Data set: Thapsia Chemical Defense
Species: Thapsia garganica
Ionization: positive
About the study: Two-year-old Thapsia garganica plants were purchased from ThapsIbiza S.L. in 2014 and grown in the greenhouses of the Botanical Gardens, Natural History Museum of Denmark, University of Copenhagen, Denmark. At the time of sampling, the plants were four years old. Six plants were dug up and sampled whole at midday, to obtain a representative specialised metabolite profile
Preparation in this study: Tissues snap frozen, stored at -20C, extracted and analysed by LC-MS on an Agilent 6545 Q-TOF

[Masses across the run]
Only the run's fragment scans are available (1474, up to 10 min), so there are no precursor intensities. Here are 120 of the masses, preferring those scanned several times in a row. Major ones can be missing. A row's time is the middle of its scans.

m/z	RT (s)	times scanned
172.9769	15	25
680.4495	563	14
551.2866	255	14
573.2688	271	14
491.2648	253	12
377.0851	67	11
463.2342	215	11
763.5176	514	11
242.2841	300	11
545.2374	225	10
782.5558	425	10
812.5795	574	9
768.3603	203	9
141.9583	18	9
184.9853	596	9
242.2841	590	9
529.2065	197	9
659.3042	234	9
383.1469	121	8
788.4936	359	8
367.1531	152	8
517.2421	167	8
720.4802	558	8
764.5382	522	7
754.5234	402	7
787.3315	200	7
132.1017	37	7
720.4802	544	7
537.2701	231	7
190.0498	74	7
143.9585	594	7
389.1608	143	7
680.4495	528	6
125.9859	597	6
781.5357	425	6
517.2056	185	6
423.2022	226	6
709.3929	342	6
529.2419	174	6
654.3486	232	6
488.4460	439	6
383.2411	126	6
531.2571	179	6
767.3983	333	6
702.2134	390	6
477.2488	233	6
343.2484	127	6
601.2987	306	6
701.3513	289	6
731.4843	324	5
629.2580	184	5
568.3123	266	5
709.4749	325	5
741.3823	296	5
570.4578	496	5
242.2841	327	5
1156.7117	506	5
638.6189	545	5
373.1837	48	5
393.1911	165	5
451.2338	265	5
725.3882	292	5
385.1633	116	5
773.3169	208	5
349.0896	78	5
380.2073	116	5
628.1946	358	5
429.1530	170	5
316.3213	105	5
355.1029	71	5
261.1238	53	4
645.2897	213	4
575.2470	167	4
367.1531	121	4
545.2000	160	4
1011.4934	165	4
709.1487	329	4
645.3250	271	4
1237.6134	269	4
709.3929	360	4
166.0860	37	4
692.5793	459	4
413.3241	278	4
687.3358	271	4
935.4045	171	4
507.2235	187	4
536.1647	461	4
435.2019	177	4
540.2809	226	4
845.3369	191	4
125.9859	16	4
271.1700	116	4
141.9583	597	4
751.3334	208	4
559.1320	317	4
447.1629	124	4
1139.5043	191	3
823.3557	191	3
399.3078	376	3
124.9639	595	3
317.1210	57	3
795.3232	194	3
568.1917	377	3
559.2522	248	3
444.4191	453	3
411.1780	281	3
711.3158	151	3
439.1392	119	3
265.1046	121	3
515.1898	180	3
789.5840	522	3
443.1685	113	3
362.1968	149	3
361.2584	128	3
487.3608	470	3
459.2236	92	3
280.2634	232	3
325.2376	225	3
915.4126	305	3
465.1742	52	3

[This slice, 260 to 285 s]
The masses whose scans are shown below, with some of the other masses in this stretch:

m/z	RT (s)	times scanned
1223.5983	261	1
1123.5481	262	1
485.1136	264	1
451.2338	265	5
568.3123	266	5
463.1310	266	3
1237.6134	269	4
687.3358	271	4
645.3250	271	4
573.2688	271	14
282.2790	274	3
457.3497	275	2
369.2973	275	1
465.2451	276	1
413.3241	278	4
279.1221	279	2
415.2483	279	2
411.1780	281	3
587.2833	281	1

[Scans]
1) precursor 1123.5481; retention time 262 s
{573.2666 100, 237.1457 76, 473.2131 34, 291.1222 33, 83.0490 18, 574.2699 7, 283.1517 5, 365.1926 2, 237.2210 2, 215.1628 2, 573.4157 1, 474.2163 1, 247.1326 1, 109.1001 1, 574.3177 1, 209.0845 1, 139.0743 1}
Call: Ion formula probably C58H84NaO20+.
Annotated peaks:
- m/z 83.0490 C5H7O+
- m/z 237.1457 C12H22NaO3+
- m/z 291.1222 C16H19O5+

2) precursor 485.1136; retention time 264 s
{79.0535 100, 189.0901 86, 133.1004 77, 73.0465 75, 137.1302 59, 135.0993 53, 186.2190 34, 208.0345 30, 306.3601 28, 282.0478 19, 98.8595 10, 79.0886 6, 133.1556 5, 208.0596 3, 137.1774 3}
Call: Ion formula probably C23H21F3N2NaO3S+. This ion alone may not settle the call.
Annotated peaks:
- m/z 79.0535 C6H7+
- m/z 133.1004 C10H13+
- m/z 208.0345 C9H6F3NNa+

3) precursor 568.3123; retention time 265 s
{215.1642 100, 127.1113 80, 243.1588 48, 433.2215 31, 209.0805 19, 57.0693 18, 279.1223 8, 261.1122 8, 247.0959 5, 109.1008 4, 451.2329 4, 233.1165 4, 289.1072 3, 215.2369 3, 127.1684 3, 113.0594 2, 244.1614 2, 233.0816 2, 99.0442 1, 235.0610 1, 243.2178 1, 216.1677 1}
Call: Ion C29H46NO10+, likely [M+NH4]+ of C29H42O10; structure open.
Candidates for C29H42O10 [M+NH4]+, with the chance of each:
- Neohelmanthicin B, CC=C(C)C(=O)OC(c1cc(OC)c2c(c1)OCO2)C(C)OC(=O)C(C)(O)C(C)OC(=O)CCCCCCC: 0.43
- none of these: 0.57
Annotated peaks:
- m/z 57.0693 C4H9+
- m/z 109.1008 C8H13+
- m/z 127.1113 C8H15O+
- m/z 209.0805 C11H13O4+
- m/z 215.1642 C12H23O3+
- m/z 243.1588 C13H23O4+
- m/z 247.0959 C14H15O4+
- m/z 261.1122 C15H17O4+
- m/z 279.1223 C15H19O5+
- m/z 433.2215 C24H33O7+

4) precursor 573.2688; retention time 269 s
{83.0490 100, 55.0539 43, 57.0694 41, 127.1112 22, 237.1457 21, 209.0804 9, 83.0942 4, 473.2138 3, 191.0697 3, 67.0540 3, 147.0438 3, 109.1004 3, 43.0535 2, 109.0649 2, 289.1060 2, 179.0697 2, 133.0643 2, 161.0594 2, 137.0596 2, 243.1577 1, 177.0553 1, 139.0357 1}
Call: Likely Neohelmanthicin B, CC=C(C)C(=O)OC(c1cc(OC)c2c(c1)OCO2)C(C)OC(=O)C(C)(O)C(C)OC(=O)CCCCCCC (C29H42O10, [M+Na]+).
Candidates for C29H42O10 [M+Na]+, with the chance of each:
- Neohelmanthicin B, CC=C(C)C(=O)OC(c1cc(OC)c2c(c1)OCO2)C(C)OC(=O)C(C)(O)C(C)OC(=O)CCCCCCC: 0.77
- none of these: 0.23
Annotated peaks:
- m/z 55.0539 C4H7+
- m/z 57.0694 C4H9+
- m/z 83.0490 C5H7O+
- m/z 127.1112 C8H15O+
- m/z 209.0804 C11H13O4+
- m/z 237.1457 C12H22NaO3+

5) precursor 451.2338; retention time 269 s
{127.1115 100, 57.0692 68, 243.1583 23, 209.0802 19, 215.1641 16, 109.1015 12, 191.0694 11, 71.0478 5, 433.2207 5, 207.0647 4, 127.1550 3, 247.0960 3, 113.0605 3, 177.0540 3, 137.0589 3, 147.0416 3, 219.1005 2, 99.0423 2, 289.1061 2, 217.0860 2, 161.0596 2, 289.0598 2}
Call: Tentative formulas, best first: C24H35O8+, score 0.61; C25H31N4O4+, score 0.39. The first would be C24H34O8 as [M+H]+. If C24H35O8+: assigned product ions: 433.2207 C24H33O7+, 243.1583 C13H23O4+, 215.1641 C12H23O3+, 209.0802 C11H13O4+, 191.0694 C11H11O3+, 127.1115 C8H15O+, 109.1015 C8H13+, 57.0692 C4H9+.

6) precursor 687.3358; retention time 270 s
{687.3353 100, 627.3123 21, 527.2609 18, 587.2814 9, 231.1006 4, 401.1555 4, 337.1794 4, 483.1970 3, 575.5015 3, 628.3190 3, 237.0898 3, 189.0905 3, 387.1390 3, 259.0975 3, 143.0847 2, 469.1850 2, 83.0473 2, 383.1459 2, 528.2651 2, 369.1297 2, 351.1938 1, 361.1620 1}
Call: Tentatively CC=C(C)C(=O)OC1C(C)=C2C(C1OC(=O)CCCCCCC)C(C)(OC(C)=O)CC(OC(=O)C(C)CC)C1(O)C2OC(=O)C1(C)O or a related isomer (C35H52O12, [M+Na]+). Class: Carboxylic acids and derivatives.
Candidates for C35H52O12 [M+Na]+, with the chance of each:
- CC=C(C)C(=O)OC1C(C)=C2C(C1OC(=O)CCCCCCC)C(C)(OC(C)=O)CC(OC(=O)C(C)CC)C1(O)C2OC(=O)C1(C)O: 0.22
- CC=C(C)C(=O)OC1C(C)=C2C(C1OC(=O)CCCC(C)CC)C(C)(OC(C)=O)CC(OC(=O)C(C)CC)C1(O)C2OC(=O)C1(C)O: 0.07
- CC=C(C)C(=O)OC1C(C)=C2C(C1OC(=O)CCCCC(C)C)C(C)(OC(C)=O)CC(OC(=O)C(C)CC)C1(O)C2OC(=O)C1(C)O: 0.03
- none of these: 0.68
Annotated peaks:
- m/z 83.0473 C3H8NaO+
- m/z 143.0847 C11H11+
- m/z 189.0905 C12H13O2+
- m/z 231.1006 C14H15O3+
- m/z 237.0898 C16H13O2+
- m/z 337.1794 C22H25O3+
- m/z 369.1297 C19H22NaO6+
- m/z 387.1390 C19H24NaO7+
- m/z 401.1555 C20H26NaO7+
- m/z 483.1970 C25H32NaO8+
- m/z 627.3123 C33H48NaO10+ (C2H4O2 lost)
- m/z 628.3190 C33H49NaO10+•
- m/z 687.3353 C35H52NaO12+ precursor

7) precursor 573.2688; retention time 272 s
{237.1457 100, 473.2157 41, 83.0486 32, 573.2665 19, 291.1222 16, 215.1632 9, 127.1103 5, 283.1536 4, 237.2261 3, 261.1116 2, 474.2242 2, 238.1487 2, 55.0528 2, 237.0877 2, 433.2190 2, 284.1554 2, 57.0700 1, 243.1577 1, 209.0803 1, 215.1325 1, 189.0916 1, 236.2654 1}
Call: Likely Neohelmanthicin B, CC=C(C)C(=O)OC(c1cc(OC)c2c(c1)OCO2)C(C)OC(=O)C(C)(O)C(C)OC(=O)CCCCCCC (C29H42O10, [M+Na]+). Class: Benzodioxoles.
Candidates for C29H42O10 [M+Na]+, with the chance of each:
- Neohelmanthicin B, CC=C(C)C(=O)OC(c1cc(OC)c2c(c1)OCO2)C(C)OC(=O)C(C)(O)C(C)OC(=O)CCCCCCC: 0.71
- none of these: 0.29
Annotated peaks:
- m/z 83.0486 C5H7O+
- m/z 215.1632 C12H23O3+
- m/z 237.1457 C12H22NaO3+
- m/z 283.1536 C15H23O5+
- m/z 291.1222 C16H19O5+
- m/z 573.2665 C29H42NaO10+ precursor

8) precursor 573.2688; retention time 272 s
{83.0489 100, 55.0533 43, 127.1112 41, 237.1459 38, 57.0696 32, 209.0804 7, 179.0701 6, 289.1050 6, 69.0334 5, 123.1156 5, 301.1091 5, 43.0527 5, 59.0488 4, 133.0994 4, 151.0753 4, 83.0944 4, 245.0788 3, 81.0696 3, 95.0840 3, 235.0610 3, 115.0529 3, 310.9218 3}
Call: Likely Neohelmanthicin B, CC=C(C)C(=O)OC(c1cc(OC)c2c(c1)OCO2)C(C)OC(=O)C(C)(O)C(C)OC(=O)CCCCCCC (C29H42O10, [M+Na]+).
Candidates for C29H42O10 [M+Na]+, with the chance of each:
- Neohelmanthicin B, CC=C(C)C(=O)OC(c1cc(OC)c2c(c1)OCO2)C(C)OC(=O)C(C)(O)C(C)OC(=O)CCCCCCC: 0.75
- none of these: 0.25
Annotated peaks:
- m/z 55.0533 C4H7+
- m/z 57.0696 C4H9+
- m/z 59.0488 C3H7O+
- m/z 69.0334 C4H5O+
- m/z 83.0489 C5H7O+
- m/z 123.1156 C9H15+
- m/z 127.1112 C8H15O+
- m/z 151.0753 C9H11O2+
- m/z 179.0701 C10H11O3+
- m/z 209.0804 C11H13O4+
- m/z 237.1459 C12H22NaO3+

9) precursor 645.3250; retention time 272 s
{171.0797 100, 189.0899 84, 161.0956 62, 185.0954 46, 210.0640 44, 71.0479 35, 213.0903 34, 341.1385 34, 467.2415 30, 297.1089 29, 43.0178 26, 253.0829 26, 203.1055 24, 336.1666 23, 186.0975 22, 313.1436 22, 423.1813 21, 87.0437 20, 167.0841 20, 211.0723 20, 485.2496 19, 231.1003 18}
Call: Ion formula probably C33H50NaO11+. This scan alone may not settle the call.
Annotated peaks:
- m/z 43.0178 C2H3O+
- m/z 87.0437 C4H7O2+
- m/z 161.0956 C11H13O+
- m/z 171.0797 C12H11O+
- m/z 185.0954 C13H13O+
- m/z 189.0899 C12H13O2+
- m/z 203.1055 C13H15O2+
- m/z 210.0640 C12H11NaO2+•
- m/z 211.0723 C12H12NaO2+
- m/z 213.0903 C14H13O2+
- m/z 231.1003 C14H15O3+
- m/z 253.0829 C14H14NaO3+
- m/z 297.1089 C16H18NaO4+
- m/z 313.1436 C19H21O4+
- m/z 341.1385 C20H21O5+
- m/z 423.1813 C16H32NaO11+
- m/z 467.2415 C26H36NaO6+

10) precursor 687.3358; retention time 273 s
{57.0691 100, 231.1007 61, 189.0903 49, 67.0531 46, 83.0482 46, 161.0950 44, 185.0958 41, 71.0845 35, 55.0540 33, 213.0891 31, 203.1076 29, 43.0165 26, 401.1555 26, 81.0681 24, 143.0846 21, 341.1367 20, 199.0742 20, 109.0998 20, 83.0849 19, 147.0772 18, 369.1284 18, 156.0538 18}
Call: Ion C35H52NaO12+, likely [M+Na]+ of C35H52O12; structure open.
Candidates for C35H52O12 [M+Na]+, with the chance of each:
- CC=C(C)C(=O)OC1C(C)=C2C(C1OC(=O)CCCCCCC)C(C)(OC(C)=O)CC(OC(=O)C(C)CC)C1(O)C2OC(=O)C1(C)O: 0.39
- CC=C(C)C(=O)OC1C(C)=C2C(C1OC(=O)CCCC(C)CC)C(C)(OC(C)=O)CC(OC(=O)C(C)CC)C1(O)C2OC(=O)C1(C)O: 0.11
- CC=C(C)C(=O)OC1C(C)=C2C(C1OC(=O)CCCCC(C)C)C(C)(OC(C)=O)CC(OC(=O)C(C)CC)C1(O)C2OC(=O)C1(C)O: 0.06
- CC=C(C)C(=O)OC1C(C)=C2C(C1OC(=O)CCCCCCC)C(C)(OC(C)=O)CCC(OC(=O)CCC)C1(O)C2OC(=O)C1(C)O: 0.03
- none of these: 0.41
Annotated peaks:
- m/z 55.0540 C4H7+
- m/z 57.0691 C4H9+
- m/z 67.0531 C5H7+
- m/z 71.0845 C5H11+
- m/z 83.0482 C5H7O+
- m/z 83.0849 C6H11+
- m/z 143.0846 C11H11+
- m/z 147.0772 C8H12NaO+
- m/z 156.0538 C9H9NaO+•
- m/z 161.0950 C11H13O+
- m/z 185.0958 C13H13O+
- m/z 189.0903 C12H13O2+
- m/z 199.0742 C13H11O2+
- m/z 213.0891 C12H14NaO2+
- m/z 231.1007 C14H15O3+
- m/z 401.1555 C20H26NaO7+

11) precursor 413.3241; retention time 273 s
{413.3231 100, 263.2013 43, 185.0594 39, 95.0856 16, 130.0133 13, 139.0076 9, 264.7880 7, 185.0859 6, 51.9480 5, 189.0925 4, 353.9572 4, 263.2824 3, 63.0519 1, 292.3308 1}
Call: Ion formula probably C22H46NaO5+. This scan alone may not settle the call.

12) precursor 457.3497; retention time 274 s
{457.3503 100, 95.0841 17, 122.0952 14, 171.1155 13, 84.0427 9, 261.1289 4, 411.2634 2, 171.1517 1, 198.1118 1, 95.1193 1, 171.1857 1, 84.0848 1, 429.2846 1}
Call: Ion formula probably C24H50NaO6+. This ion alone may not settle the call.

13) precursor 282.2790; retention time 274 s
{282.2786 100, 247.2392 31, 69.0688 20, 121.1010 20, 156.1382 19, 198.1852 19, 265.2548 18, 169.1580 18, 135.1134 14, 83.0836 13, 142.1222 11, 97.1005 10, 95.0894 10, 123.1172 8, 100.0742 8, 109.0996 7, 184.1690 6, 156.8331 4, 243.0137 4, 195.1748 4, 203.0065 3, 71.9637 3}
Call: Ion formula C18H36NO+; adduct and structure open.
Annotated peaks:
- m/z 69.0688 C5H9+
- m/z 97.1005 C7H13+
- m/z 121.1010 C9H13+
- m/z 123.1172 C9H15+
- m/z 142.1222 C8H16NO+
- m/z 156.1382 C9H18NO+
- m/z 169.1580 C11H21O+
- m/z 184.1690 C11H22NO+ (C7H14 lost)
- m/z 195.1748 C13H23O+ (C5H13N lost)
- m/z 198.1852 C12H24NO+ (C6H12 lost)
- m/z 282.2786 C18H36NO+ precursor

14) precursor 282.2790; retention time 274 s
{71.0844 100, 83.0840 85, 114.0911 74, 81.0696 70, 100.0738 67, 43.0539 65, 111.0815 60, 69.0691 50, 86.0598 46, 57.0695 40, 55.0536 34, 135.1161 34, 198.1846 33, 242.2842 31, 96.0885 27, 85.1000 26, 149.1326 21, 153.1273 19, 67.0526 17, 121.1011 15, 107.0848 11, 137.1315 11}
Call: Ion formula C18H36NO+; adduct and structure open.
Annotated peaks:
- m/z 43.0539 C3H7+
- m/z 55.0536 C4H7+
- m/z 57.0695 C4H9+
- m/z 69.0691 C5H9+
- m/z 71.0844 C5H11+
- m/z 81.0696 C6H9+
- m/z 85.1000 C6H13+
- m/z 86.0598 C4H8NO+
- m/z 107.0848 C8H11+
- m/z 114.0911 C6H12NO+
- m/z 121.1011 C9H13+
- m/z 135.1161 C10H15+
- m/z 137.1315 C10H17+
- m/z 149.1326 C11H17+
- m/z 153.1273 C10H17O+
- m/z 198.1846 C12H24NO+ (C6H12 lost)

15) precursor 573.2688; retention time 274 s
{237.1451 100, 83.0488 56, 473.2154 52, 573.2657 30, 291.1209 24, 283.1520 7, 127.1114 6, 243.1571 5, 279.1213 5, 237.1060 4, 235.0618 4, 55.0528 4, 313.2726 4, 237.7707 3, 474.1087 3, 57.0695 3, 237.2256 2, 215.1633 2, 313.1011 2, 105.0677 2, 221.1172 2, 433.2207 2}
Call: Likely Neohelmanthicin B, CC=C(C)C(=O)OC(c1cc(OC)c2c(c1)OCO2)C(C)OC(=O)C(C)(O)C(C)OC(=O)CCCCCCC (C29H42O10, [M+Na]+). Class: Benzodioxoles.
Candidates for C29H42O10 [M+Na]+, with the chance of each:
- Neohelmanthicin B, CC=C(C)C(=O)OC(c1cc(OC)c2c(c1)OCO2)C(C)OC(=O)C(C)(O)C(C)OC(=O)CCCCCCC: 0.71
- none of these: 0.29
Annotated peaks:
- m/z 83.0488 C5H7O+
- m/z 127.1114 C8H15O+
- m/z 237.1451 C12H22NaO3+
- m/z 243.1571 C11H24NaO4+
- m/z 573.2657 C29H42NaO10+ precursor

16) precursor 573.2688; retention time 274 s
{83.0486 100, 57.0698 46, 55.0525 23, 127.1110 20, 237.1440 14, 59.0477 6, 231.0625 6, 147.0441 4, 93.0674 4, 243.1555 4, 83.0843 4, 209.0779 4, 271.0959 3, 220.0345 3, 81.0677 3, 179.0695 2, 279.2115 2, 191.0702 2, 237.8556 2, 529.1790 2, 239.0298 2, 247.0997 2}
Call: Likely Neohelmanthicin B, CC=C(C)C(=O)OC(c1cc(OC)c2c(c1)OCO2)C(C)OC(=O)C(C)(O)C(C)OC(=O)CCCCCCC (C29H42O10, [M+Na]+).
Candidates for C29H42O10 [M+Na]+, with the chance of each:
- Neohelmanthicin B, CC=C(C)C(=O)OC(c1cc(OC)c2c(c1)OCO2)C(C)OC(=O)C(C)(O)C(C)OC(=O)CCCCCCC: 0.75
- none of these: 0.25
Annotated peaks:
- m/z 57.0698 C4H9+
- m/z 83.0486 C5H7O+
- m/z 127.1110 C8H15O+
- m/z 147.0441 C9H7O2+
- m/z 231.0625 C11H12NaO4+
- m/z 243.1555 C11H24NaO4+

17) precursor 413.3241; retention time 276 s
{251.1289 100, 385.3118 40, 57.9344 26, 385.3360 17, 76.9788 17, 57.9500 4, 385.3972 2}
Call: Ion formula probably C22H46NaO5+. This scan alone may not settle the call. Some main peaks are unassigned, so the spectrum may be mixed.

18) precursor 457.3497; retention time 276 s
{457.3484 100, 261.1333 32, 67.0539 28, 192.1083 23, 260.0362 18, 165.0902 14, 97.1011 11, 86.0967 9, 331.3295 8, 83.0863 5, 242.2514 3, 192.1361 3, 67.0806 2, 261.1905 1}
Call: Fragments with one fitting formula: 97.1011 C7H13+, 86.0967 C5H12N+, 67.0539 C5H7+.

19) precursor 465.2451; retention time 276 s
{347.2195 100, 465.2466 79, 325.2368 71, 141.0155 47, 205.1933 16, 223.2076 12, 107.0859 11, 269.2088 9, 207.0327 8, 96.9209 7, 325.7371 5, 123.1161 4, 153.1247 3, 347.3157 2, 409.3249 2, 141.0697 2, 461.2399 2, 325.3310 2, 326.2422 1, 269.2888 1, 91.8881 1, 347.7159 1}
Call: Ion C23H38NaO8+, likely [M+Na]+ of C23H38O8; structure open.
Candidates for C23H38O8 [M+Na]+, with the chance of each:
- O=C(O)CCC(=O)OCC1COC(=O)CCCCCCCCCCCCCCC(=O)O1 (in silico): 0.16
- none of these: 0.84
Annotated peaks:
- m/z 107.0859 C8H11+
- m/z 141.0155 C4H6NaO4+
- m/z 269.2088 C14H30NaO3+
- m/z 325.2368 C19H33O4+
- m/z 465.2466 C23H38NaO8+ precursor

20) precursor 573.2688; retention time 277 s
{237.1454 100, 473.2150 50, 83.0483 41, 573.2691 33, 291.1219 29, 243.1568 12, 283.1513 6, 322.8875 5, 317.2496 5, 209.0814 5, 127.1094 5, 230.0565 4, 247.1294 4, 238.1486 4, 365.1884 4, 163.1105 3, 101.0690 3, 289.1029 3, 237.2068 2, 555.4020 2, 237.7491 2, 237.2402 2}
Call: Likely Neohelmanthicin B, CC=C(C)C(=O)OC(c1cc(OC)c2c(c1)OCO2)C(C)OC(=O)C(C)(O)C(C)OC(=O)CCCCCCC (C29H42O10, [M+Na]+).
Candidates for C29H42O10 [M+Na]+, with the chance of each:
- Neohelmanthicin B, CC=C(C)C(=O)OC(c1cc(OC)c2c(c1)OCO2)C(C)OC(=O)C(C)(O)C(C)OC(=O)CCCCCCC: 0.70
- none of these: 0.30
Annotated peaks:
- m/z 83.0483 C5H7O+
- m/z 209.0814 C11H13O4+
- m/z 237.1454 C12H22NaO3+
- m/z 243.1568 C11H24NaO4+
- m/z 247.1294 C13H20NaO3+
- m/z 283.1513 C13H24NaO5+
- m/z 291.1219 C16H19O5+
- m/z 573.2691 C29H42NaO10+ precursor

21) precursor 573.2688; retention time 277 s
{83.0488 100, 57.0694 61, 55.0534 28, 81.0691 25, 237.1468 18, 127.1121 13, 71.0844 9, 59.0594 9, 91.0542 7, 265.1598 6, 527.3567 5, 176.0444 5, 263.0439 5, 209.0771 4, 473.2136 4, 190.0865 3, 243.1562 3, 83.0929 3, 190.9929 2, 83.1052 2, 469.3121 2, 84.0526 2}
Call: Likely Neohelmanthicin B, CC=C(C)C(=O)OC(c1cc(OC)c2c(c1)OCO2)C(C)OC(=O)C(C)(O)C(C)OC(=O)CCCCCCC (C29H42O10, [M+Na]+).
Candidates for C29H42O10 [M+Na]+, with the chance of each:
- Neohelmanthicin B, CC=C(C)C(=O)OC(c1cc(OC)c2c(c1)OCO2)C(C)OC(=O)C(C)(O)C(C)OC(=O)CCCCCCC: 0.74
- none of these: 0.26
Annotated peaks:
- m/z 55.0534 C4H7+
- m/z 57.0694 C4H9+
- m/z 81.0691 C6H9+
- m/z 83.0488 C5H7O+
- m/z 91.0542 C7H7+ benzyl/tropylium
- m/z 127.1121 C8H15O+
- m/z 209.0771 C9H14NaO4+

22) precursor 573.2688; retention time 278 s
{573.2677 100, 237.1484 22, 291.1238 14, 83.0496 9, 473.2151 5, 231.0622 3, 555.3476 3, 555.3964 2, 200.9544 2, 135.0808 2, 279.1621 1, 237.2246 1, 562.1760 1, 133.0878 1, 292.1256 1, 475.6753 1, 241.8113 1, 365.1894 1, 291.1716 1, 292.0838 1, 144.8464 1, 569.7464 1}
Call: Tentatively Neohelmanthicin B, CC=C(C)C(=O)OC(c1cc(OC)c2c(c1)OCO2)C(C)OC(=O)C(C)(O)C(C)OC(=O)CCCCCCC (C29H42O10, [M+Na]+). Class: Benzodioxoles.
Candidates for C29H42O10 [M+Na]+, with the chance of each:
- Neohelmanthicin B, CC=C(C)C(=O)OC(c1cc(OC)c2c(c1)OCO2)C(C)OC(=O)C(C)(O)C(C)OC(=O)CCCCCCC: 0.68
- none of these: 0.32
Annotated peaks:
- m/z 83.0496 C5H7O+
- m/z 135.0808 C9H11O+
- m/z 231.0622 C11H12NaO4+
- m/z 237.1484 C14H21O3+
- m/z 573.2677 C29H42NaO10+ precursor

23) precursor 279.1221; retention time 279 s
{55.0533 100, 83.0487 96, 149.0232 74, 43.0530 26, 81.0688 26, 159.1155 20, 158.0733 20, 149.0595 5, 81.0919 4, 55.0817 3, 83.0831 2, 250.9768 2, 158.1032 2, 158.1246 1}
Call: Ion C15H19O5+, likely [M+H]+ of C15H18O5; structure open.
Annotated peaks:
- m/z 55.0533 C4H7+
- m/z 81.0688 C6H9+
- m/z 83.0487 C5H7O+
- m/z 149.0232 C8H5O3+
- m/z 149.0595 C9H9O2+
- m/z 159.1155 C12H15+

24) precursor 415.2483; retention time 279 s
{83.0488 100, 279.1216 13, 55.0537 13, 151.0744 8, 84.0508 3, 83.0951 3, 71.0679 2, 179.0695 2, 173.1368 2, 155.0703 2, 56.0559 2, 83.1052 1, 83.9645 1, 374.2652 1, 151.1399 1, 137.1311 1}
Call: Ion C25H35O5+, likely [M+H]+ of C25H34O5; structure open.
Annotated peaks:
- m/z 55.0537 C4H7+
- m/z 83.0488 C5H7O+
- m/z 151.0744 C9H11O2+
- m/z 279.1216 C15H19O5+

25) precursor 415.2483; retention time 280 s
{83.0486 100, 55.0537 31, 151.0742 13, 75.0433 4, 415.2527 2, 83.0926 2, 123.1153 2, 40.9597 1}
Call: Ion C25H35O5+, likely [M+H]+ of C25H34O5; structure open.
Annotated peaks:
- m/z 55.0537 C4H7+
- m/z 83.0486 C5H7O+
- m/z 151.0742 C9H11O2+

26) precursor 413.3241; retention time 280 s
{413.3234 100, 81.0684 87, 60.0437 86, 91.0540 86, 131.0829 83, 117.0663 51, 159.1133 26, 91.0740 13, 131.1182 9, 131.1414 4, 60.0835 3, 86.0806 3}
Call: Ion C22H46NaO5+, likely [M+Na]+ of C22H46O5; structure open. This scan alone may not settle the call.
Candidates for C22H46O5 [M+Na]+, with the chance of each:
- 2-[2-[2-(2-tetradecoxyethoxy)ethoxy]ethoxy]ethanol, CCCCCCCCCCCCCCOCCOCCOCCOCCO: 0.35
- none of these: 0.65
Annotated peaks:
- m/z 91.0540 C7H7+
- m/z 413.3234 C22H46NaO5+ precursor

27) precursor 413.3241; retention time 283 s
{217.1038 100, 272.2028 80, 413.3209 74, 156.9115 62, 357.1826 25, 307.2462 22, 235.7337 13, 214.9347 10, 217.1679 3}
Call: Ion formula probably C22H46NaO5+. This scan alone may not settle the call.

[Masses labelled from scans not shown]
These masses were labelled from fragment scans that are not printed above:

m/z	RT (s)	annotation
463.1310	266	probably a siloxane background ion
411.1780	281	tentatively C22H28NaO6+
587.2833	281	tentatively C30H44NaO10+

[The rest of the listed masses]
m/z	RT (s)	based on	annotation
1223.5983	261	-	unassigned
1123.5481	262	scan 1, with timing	probably [2M+Na]+ of the molecule that gives 568.3123 (C29H42O10)
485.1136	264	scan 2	tentatively C23H21F3N2NaO3S+
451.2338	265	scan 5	unassigned
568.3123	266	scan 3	probably C29H42O10 [M+NH4]+
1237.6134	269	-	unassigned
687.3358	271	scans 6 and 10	tentatively CC=C(C)C(=O)OC1C(C)=C2C(C1OC(=O)CCCCCCC)C(C)(OC(C)=O)CC(OC(=O)C(C)CC)C1(O)C2OC(=O)C1(C)O or an isomer, C35H52O12 [M+Na]+
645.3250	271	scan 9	tentatively C33H50NaO11+
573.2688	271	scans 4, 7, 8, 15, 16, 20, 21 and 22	likely Neohelmanthicin B, C29H42O10 [M+Na]+
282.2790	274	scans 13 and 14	C18H36NO+
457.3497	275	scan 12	tentatively C24H50NaO6+
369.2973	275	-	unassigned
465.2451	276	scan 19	probably C23H38O8 [M+Na]+
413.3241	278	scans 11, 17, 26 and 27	probably C22H46O5 [M+Na]+
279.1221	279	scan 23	probably C15H18O5 [M+H]+
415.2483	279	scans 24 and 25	probably C25H34O5 [M+H]+

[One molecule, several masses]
- At 266 s, 2 masses probably come from one molecule, C29H42O10: 568.3123 [M+NH4]+ and 1123.5481 [2M+Na]+.